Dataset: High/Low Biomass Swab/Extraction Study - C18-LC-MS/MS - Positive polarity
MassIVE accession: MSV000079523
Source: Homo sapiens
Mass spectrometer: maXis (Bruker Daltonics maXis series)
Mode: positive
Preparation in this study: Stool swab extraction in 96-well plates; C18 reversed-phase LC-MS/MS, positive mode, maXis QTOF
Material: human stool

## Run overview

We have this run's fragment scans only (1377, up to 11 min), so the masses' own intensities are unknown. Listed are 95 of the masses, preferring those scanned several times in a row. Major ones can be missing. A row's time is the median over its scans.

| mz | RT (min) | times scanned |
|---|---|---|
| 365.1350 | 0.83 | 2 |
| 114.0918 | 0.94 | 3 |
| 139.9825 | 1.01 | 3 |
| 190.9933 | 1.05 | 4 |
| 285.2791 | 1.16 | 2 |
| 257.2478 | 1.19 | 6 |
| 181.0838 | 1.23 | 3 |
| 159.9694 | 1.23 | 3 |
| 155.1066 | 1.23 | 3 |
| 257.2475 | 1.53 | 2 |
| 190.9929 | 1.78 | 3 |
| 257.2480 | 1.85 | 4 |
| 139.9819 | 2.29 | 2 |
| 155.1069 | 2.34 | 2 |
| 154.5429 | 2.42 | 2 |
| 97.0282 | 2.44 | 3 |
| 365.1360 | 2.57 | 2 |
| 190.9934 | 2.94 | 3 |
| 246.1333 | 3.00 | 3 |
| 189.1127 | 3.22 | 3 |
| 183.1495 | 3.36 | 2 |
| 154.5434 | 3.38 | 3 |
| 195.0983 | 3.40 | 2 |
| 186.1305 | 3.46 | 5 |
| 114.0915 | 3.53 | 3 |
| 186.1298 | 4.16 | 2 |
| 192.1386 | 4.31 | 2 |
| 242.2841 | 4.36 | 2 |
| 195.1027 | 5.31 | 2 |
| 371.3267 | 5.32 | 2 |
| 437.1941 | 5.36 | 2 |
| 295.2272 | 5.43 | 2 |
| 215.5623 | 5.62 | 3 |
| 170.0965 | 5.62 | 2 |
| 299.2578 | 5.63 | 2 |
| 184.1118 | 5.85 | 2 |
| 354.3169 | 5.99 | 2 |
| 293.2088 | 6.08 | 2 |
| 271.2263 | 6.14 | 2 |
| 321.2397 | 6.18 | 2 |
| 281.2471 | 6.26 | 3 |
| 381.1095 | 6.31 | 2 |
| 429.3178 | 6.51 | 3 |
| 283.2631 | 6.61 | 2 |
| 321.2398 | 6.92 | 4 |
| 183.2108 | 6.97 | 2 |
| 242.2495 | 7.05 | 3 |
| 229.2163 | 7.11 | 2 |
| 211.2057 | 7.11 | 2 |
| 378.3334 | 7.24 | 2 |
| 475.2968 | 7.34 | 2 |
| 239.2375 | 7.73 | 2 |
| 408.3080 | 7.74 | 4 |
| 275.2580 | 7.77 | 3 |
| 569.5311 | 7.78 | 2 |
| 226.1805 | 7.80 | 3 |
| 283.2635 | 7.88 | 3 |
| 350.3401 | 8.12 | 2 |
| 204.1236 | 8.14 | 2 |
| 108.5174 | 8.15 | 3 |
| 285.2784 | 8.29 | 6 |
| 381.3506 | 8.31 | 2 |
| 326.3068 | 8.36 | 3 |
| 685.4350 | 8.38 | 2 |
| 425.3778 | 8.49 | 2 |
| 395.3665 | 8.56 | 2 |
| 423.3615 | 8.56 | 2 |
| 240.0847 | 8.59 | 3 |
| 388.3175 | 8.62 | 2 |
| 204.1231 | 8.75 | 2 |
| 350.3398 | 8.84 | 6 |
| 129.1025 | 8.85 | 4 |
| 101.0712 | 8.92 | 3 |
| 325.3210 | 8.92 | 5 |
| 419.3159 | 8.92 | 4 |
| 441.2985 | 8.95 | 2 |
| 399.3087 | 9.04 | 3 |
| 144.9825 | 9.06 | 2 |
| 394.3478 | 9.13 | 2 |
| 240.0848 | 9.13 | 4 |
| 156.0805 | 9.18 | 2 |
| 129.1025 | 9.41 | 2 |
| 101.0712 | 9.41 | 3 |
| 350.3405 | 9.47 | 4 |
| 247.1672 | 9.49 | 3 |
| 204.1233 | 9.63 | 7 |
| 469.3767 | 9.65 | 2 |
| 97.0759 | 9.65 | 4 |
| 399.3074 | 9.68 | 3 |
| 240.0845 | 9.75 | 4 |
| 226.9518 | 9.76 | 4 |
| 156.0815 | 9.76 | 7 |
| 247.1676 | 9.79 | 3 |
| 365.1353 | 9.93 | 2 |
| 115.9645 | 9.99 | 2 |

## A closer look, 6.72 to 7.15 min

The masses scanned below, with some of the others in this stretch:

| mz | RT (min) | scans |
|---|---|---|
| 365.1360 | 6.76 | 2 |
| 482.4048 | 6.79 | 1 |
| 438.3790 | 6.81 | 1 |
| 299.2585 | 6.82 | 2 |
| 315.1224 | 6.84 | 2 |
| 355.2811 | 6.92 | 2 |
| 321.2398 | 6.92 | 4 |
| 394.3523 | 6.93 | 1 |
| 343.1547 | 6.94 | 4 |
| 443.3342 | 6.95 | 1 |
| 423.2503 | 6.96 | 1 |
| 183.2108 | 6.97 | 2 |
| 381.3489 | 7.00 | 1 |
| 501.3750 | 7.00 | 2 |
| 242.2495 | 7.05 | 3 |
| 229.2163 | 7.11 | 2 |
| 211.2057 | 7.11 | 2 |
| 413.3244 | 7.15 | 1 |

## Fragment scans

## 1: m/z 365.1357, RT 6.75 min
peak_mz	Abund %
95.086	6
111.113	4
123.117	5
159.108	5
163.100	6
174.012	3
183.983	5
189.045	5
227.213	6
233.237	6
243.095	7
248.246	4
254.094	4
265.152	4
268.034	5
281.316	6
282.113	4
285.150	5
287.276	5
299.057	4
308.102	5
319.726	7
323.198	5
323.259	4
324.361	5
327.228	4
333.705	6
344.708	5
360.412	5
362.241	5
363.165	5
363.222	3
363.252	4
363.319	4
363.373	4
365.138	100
Best ion formula, uncertain: C20H22NaO5+. This ion alone may not settle the call.

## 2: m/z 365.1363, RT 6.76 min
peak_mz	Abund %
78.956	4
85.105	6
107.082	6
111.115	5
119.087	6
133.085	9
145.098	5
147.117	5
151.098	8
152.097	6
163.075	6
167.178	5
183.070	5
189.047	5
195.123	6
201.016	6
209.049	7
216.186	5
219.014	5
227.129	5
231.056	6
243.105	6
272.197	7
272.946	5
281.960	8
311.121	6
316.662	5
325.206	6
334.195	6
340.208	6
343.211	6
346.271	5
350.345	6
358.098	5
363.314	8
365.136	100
Composition C20H22NaO5+; not identified further. This ion alone may not settle the call.

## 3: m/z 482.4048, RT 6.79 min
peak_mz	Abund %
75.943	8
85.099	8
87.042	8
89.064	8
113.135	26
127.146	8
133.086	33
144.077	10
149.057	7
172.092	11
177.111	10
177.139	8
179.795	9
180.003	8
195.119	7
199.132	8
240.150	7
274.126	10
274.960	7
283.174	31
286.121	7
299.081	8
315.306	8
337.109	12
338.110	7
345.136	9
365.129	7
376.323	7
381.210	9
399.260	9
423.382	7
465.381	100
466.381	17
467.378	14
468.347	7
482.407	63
Ion C25H56NO7+, likely [M+NH4]+ of C25H52O7; structure open. Class: Organooxygen compounds. This scan alone may not settle the call.
Peak formulas, by exact mass: 199.132: C11H19O3+; 283.174: C12H27O7+ loss of C13H29N; 465.381: C25H53O7+ loss of NH3; 482.407: precursor
Ranked candidates for C25H52O7 [M+NH4]+: CCCCCCCCCCCCCOCCOCCOCCOCCOCCOCCO 0.27; CC(C)CCCCCCCCCCOCCOCCOCCOCCOCCOCCO 0.12; something else 0.61

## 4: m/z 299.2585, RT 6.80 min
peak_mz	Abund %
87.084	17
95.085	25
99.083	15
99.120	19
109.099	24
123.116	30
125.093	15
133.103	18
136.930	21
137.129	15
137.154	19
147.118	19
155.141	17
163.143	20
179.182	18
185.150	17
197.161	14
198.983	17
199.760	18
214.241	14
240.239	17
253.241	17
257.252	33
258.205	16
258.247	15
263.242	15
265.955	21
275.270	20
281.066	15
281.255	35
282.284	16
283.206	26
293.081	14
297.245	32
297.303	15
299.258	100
Best ion formula, uncertain: C18H35O3+. Much of the strong signal is not assigned to this ion.

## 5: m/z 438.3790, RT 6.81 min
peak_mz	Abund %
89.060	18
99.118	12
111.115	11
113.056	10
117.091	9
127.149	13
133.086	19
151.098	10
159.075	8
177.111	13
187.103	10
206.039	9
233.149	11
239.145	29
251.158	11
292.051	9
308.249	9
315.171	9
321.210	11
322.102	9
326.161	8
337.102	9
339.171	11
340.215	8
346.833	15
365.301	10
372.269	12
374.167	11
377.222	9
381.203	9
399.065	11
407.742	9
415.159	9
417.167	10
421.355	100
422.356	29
Best ion formula, uncertain: C23H52NO6+. This ion alone may not settle the call.

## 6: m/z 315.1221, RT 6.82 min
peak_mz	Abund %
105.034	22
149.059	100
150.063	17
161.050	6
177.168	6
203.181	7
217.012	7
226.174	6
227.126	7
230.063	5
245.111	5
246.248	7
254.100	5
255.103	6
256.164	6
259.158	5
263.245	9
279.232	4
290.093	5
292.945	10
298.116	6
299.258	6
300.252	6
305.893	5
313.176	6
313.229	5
[M+H]+ of C18H18O5; best candidate, uncertain: Diethylene glycol dibenzoate, O=C(OCCOCCOC(=O)c1ccccc1)c1ccccc1.
Peak formulas, by exact mass: 105.034: C7H5O+; 149.059: C9H9O2+ loss of C9H10O3; 255.103: C16H15O3+ loss of C2H4O2
Ranked candidates for C18H18O5 [M+H]+: Diethylene glycol dibenzoate, O=C(OCCOCCOC(=O)c1ccccc1)c1ccccc1 0.50; something else 0.50

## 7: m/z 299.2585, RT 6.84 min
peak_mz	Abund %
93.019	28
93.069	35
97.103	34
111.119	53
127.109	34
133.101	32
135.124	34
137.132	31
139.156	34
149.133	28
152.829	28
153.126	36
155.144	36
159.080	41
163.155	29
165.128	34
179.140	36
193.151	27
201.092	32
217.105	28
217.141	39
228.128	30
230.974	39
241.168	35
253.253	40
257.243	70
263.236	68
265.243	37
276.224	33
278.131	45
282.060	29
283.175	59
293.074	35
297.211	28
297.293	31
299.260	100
Best ion formula, uncertain: C18H35O3+. Much of the strong signal is not assigned to this ion.

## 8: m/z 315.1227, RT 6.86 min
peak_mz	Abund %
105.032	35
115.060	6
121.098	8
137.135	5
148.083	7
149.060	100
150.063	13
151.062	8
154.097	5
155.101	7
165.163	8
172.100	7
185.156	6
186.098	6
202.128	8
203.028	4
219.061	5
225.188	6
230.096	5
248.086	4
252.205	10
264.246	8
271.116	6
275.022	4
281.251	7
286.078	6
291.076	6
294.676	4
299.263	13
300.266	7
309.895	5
Likely Diethylene glycol dibenzoate, O=C(OCCOCCOC(=O)c1ccccc1)c1ccccc1 (C18H18O5, [M+H]+).
Peak formulas, by exact mass: 105.032: C7H5O+ benzoyl; 149.060: C9H9O2+ loss of C9H10O3; 151.062: C5H11O5+ loss of C13H8
Ranked candidates for C18H18O5 [M+H]+: Diethylene glycol dibenzoate, O=C(OCCOCCOC(=O)c1ccccc1)c1ccccc1 0.80; something else 0.20

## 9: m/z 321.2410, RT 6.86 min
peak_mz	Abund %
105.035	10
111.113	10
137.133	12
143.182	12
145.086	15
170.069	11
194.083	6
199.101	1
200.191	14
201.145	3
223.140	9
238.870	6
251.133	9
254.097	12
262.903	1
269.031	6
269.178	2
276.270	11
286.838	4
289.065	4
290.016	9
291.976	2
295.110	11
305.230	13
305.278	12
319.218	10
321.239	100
Composition C18H34NaO3+; not identified further. This ion alone may not settle the call.

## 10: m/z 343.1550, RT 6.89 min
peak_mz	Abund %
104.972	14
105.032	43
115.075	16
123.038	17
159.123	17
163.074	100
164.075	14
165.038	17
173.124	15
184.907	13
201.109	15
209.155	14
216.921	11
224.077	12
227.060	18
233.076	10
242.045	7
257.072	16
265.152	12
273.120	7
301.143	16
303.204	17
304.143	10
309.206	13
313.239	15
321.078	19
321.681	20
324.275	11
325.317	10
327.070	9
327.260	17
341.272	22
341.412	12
[M+H]+ of C20H22O5; probably Di(propylene glycol) dibenzoate, CC(COCC(C)OC(=O)c1ccccc1)OC(=O)c1ccccc1 or a near isomer. Much of the strong signal is not assigned to this ion.

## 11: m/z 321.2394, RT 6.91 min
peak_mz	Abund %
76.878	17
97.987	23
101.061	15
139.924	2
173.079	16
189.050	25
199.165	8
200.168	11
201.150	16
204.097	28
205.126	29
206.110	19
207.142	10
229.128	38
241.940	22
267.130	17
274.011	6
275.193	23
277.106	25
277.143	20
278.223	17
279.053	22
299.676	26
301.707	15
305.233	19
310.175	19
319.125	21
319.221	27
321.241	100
Composition C18H34NaO3+; not identified further. This ion alone may not settle the call. Much of the strong signal is not assigned to this ion.

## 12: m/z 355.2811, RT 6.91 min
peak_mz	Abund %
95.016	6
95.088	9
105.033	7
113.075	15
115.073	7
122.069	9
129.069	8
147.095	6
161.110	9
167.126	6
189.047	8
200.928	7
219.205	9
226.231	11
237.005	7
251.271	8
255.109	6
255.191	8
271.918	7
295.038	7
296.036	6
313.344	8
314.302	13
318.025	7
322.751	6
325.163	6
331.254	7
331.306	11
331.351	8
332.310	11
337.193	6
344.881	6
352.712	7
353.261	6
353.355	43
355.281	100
Best ion formula, uncertain: C19H40NaO4+. This ion alone may not settle the call.

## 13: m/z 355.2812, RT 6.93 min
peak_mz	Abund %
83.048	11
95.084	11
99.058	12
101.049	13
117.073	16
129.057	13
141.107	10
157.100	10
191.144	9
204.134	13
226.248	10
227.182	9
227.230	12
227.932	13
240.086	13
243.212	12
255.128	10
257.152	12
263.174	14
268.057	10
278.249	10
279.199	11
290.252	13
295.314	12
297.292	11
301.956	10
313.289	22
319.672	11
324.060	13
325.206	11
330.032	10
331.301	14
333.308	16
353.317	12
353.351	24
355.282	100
Best ion formula, uncertain: C19H40NaO4+. This ion alone may not settle the call. Much of the strong signal is not assigned to this ion.

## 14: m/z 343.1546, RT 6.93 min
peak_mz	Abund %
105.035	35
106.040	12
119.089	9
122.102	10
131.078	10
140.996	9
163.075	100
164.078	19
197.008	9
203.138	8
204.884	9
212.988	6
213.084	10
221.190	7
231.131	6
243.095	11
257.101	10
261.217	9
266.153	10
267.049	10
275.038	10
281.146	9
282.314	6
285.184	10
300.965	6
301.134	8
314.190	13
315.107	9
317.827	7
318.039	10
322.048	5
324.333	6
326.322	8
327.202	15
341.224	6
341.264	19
[M+H]+ of C20H22O5; probably Di(propylene glycol) dibenzoate, CC(COCC(C)OC(=O)c1ccccc1)OC(=O)c1ccccc1 or a near isomer.
Peak formulas, by exact mass: 105.035: C7H5O+; 163.075: C10H11O2+ loss of C10H12O3
Ranked candidates for C20H22O5 [M+H]+: Di(propylene glycol) dibenzoate, CC(COCC(C)OC(=O)c1ccccc1)OC(=O)c1ccccc1 0.43; 3-(3-benzoyloxypropoxy)propyl benzoate, O=C(OCCCOCCCOC(=O)c1ccccc1)c1ccccc1 0.06; 2-(2-benzoyloxypropoxy)propyl benzoate, CC(COC(=O)c1ccccc1)OCC(C)OC(=O)c1ccccc1 0.06; something else 0.45

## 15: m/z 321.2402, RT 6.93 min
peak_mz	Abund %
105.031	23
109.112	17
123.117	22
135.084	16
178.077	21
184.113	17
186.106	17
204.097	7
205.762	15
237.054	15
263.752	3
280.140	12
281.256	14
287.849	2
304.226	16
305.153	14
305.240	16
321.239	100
Composition C18H34NaO3+; not identified further. This ion alone may not settle the call.

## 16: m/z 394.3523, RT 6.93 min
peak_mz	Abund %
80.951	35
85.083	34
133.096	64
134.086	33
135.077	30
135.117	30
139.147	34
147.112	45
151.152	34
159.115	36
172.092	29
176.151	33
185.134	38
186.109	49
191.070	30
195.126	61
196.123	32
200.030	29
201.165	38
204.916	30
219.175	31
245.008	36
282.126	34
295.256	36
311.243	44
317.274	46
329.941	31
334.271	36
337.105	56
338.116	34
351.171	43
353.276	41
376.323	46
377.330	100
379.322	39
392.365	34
Best ion formula, uncertain: C21H48NO5+. This scan alone may not settle the call. Much of the strong signal is not assigned to this ion.

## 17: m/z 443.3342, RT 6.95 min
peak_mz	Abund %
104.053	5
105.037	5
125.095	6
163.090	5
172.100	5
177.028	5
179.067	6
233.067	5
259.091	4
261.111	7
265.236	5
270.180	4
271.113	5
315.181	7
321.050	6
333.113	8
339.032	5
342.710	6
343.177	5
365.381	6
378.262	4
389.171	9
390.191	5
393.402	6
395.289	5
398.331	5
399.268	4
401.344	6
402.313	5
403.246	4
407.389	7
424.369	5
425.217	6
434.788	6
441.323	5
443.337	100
Composition C23H48NaO6+; not identified further. This ion alone may not settle the call.

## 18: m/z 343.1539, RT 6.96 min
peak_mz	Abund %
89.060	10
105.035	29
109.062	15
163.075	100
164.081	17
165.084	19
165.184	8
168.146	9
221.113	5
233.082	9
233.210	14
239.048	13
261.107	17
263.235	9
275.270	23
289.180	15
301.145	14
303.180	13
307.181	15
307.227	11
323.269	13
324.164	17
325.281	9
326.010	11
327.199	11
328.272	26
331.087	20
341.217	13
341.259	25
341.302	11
[M+H]+ of C20H22O5; probably Di(propylene glycol) dibenzoate, CC(COCC(C)OC(=O)c1ccccc1)OC(=O)c1ccccc1 or a near isomer. Much of the strong signal is not assigned to this ion.

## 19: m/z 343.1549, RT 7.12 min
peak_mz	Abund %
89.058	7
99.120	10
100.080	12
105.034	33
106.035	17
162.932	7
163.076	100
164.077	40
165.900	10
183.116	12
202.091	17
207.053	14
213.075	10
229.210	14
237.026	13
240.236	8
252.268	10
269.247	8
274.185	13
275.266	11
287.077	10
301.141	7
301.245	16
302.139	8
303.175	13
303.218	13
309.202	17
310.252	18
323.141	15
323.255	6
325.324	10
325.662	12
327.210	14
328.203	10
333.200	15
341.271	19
[M+H]+ of C20H22O5; probably Di(propylene glycol) dibenzoate, CC(COCC(C)OC(=O)c1ccccc1)OC(=O)c1ccccc1 or a near isomer. Much of the strong signal is not assigned to this ion.

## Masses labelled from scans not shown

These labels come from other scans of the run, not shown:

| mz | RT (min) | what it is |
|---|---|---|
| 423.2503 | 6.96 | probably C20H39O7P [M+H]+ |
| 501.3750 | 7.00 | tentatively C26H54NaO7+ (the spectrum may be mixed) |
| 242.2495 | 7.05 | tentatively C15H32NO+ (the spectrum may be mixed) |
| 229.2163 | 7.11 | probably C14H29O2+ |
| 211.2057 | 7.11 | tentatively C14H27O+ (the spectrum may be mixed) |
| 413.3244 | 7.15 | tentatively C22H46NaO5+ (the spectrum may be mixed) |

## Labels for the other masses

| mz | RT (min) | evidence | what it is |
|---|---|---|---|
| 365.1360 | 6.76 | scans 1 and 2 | tentatively C20H22NaO5+ |
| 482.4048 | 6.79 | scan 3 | probably C25H52O7 [M+NH4]+ |
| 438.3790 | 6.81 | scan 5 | tentatively C23H52NO6+ |
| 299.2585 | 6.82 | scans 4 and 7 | tentatively C18H35O3+ (the spectrum may be mixed) |
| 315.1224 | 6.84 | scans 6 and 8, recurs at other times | likely Diethylene glycol dibenzoate, C18H18O5 [M+H]+, usually a lab contaminant (perhaps background, or a peak's tail) |
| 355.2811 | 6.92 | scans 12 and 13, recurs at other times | tentatively C19H40NaO4+ (perhaps background, or a peak's tail) |
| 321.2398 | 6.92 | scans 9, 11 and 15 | probably C18H34NaO3+ |
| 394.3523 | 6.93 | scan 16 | tentatively C21H48NO5+ (the spectrum may be mixed) |
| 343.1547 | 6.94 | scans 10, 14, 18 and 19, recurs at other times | likely Di(propylene glycol) dibenzoate or an isomer, C20H22O5 [M+H]+ (the spectrum may be mixed), usually a lab contaminant (perhaps background, or a peak's tail) |
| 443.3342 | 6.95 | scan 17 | probably C23H48NaO6+ |
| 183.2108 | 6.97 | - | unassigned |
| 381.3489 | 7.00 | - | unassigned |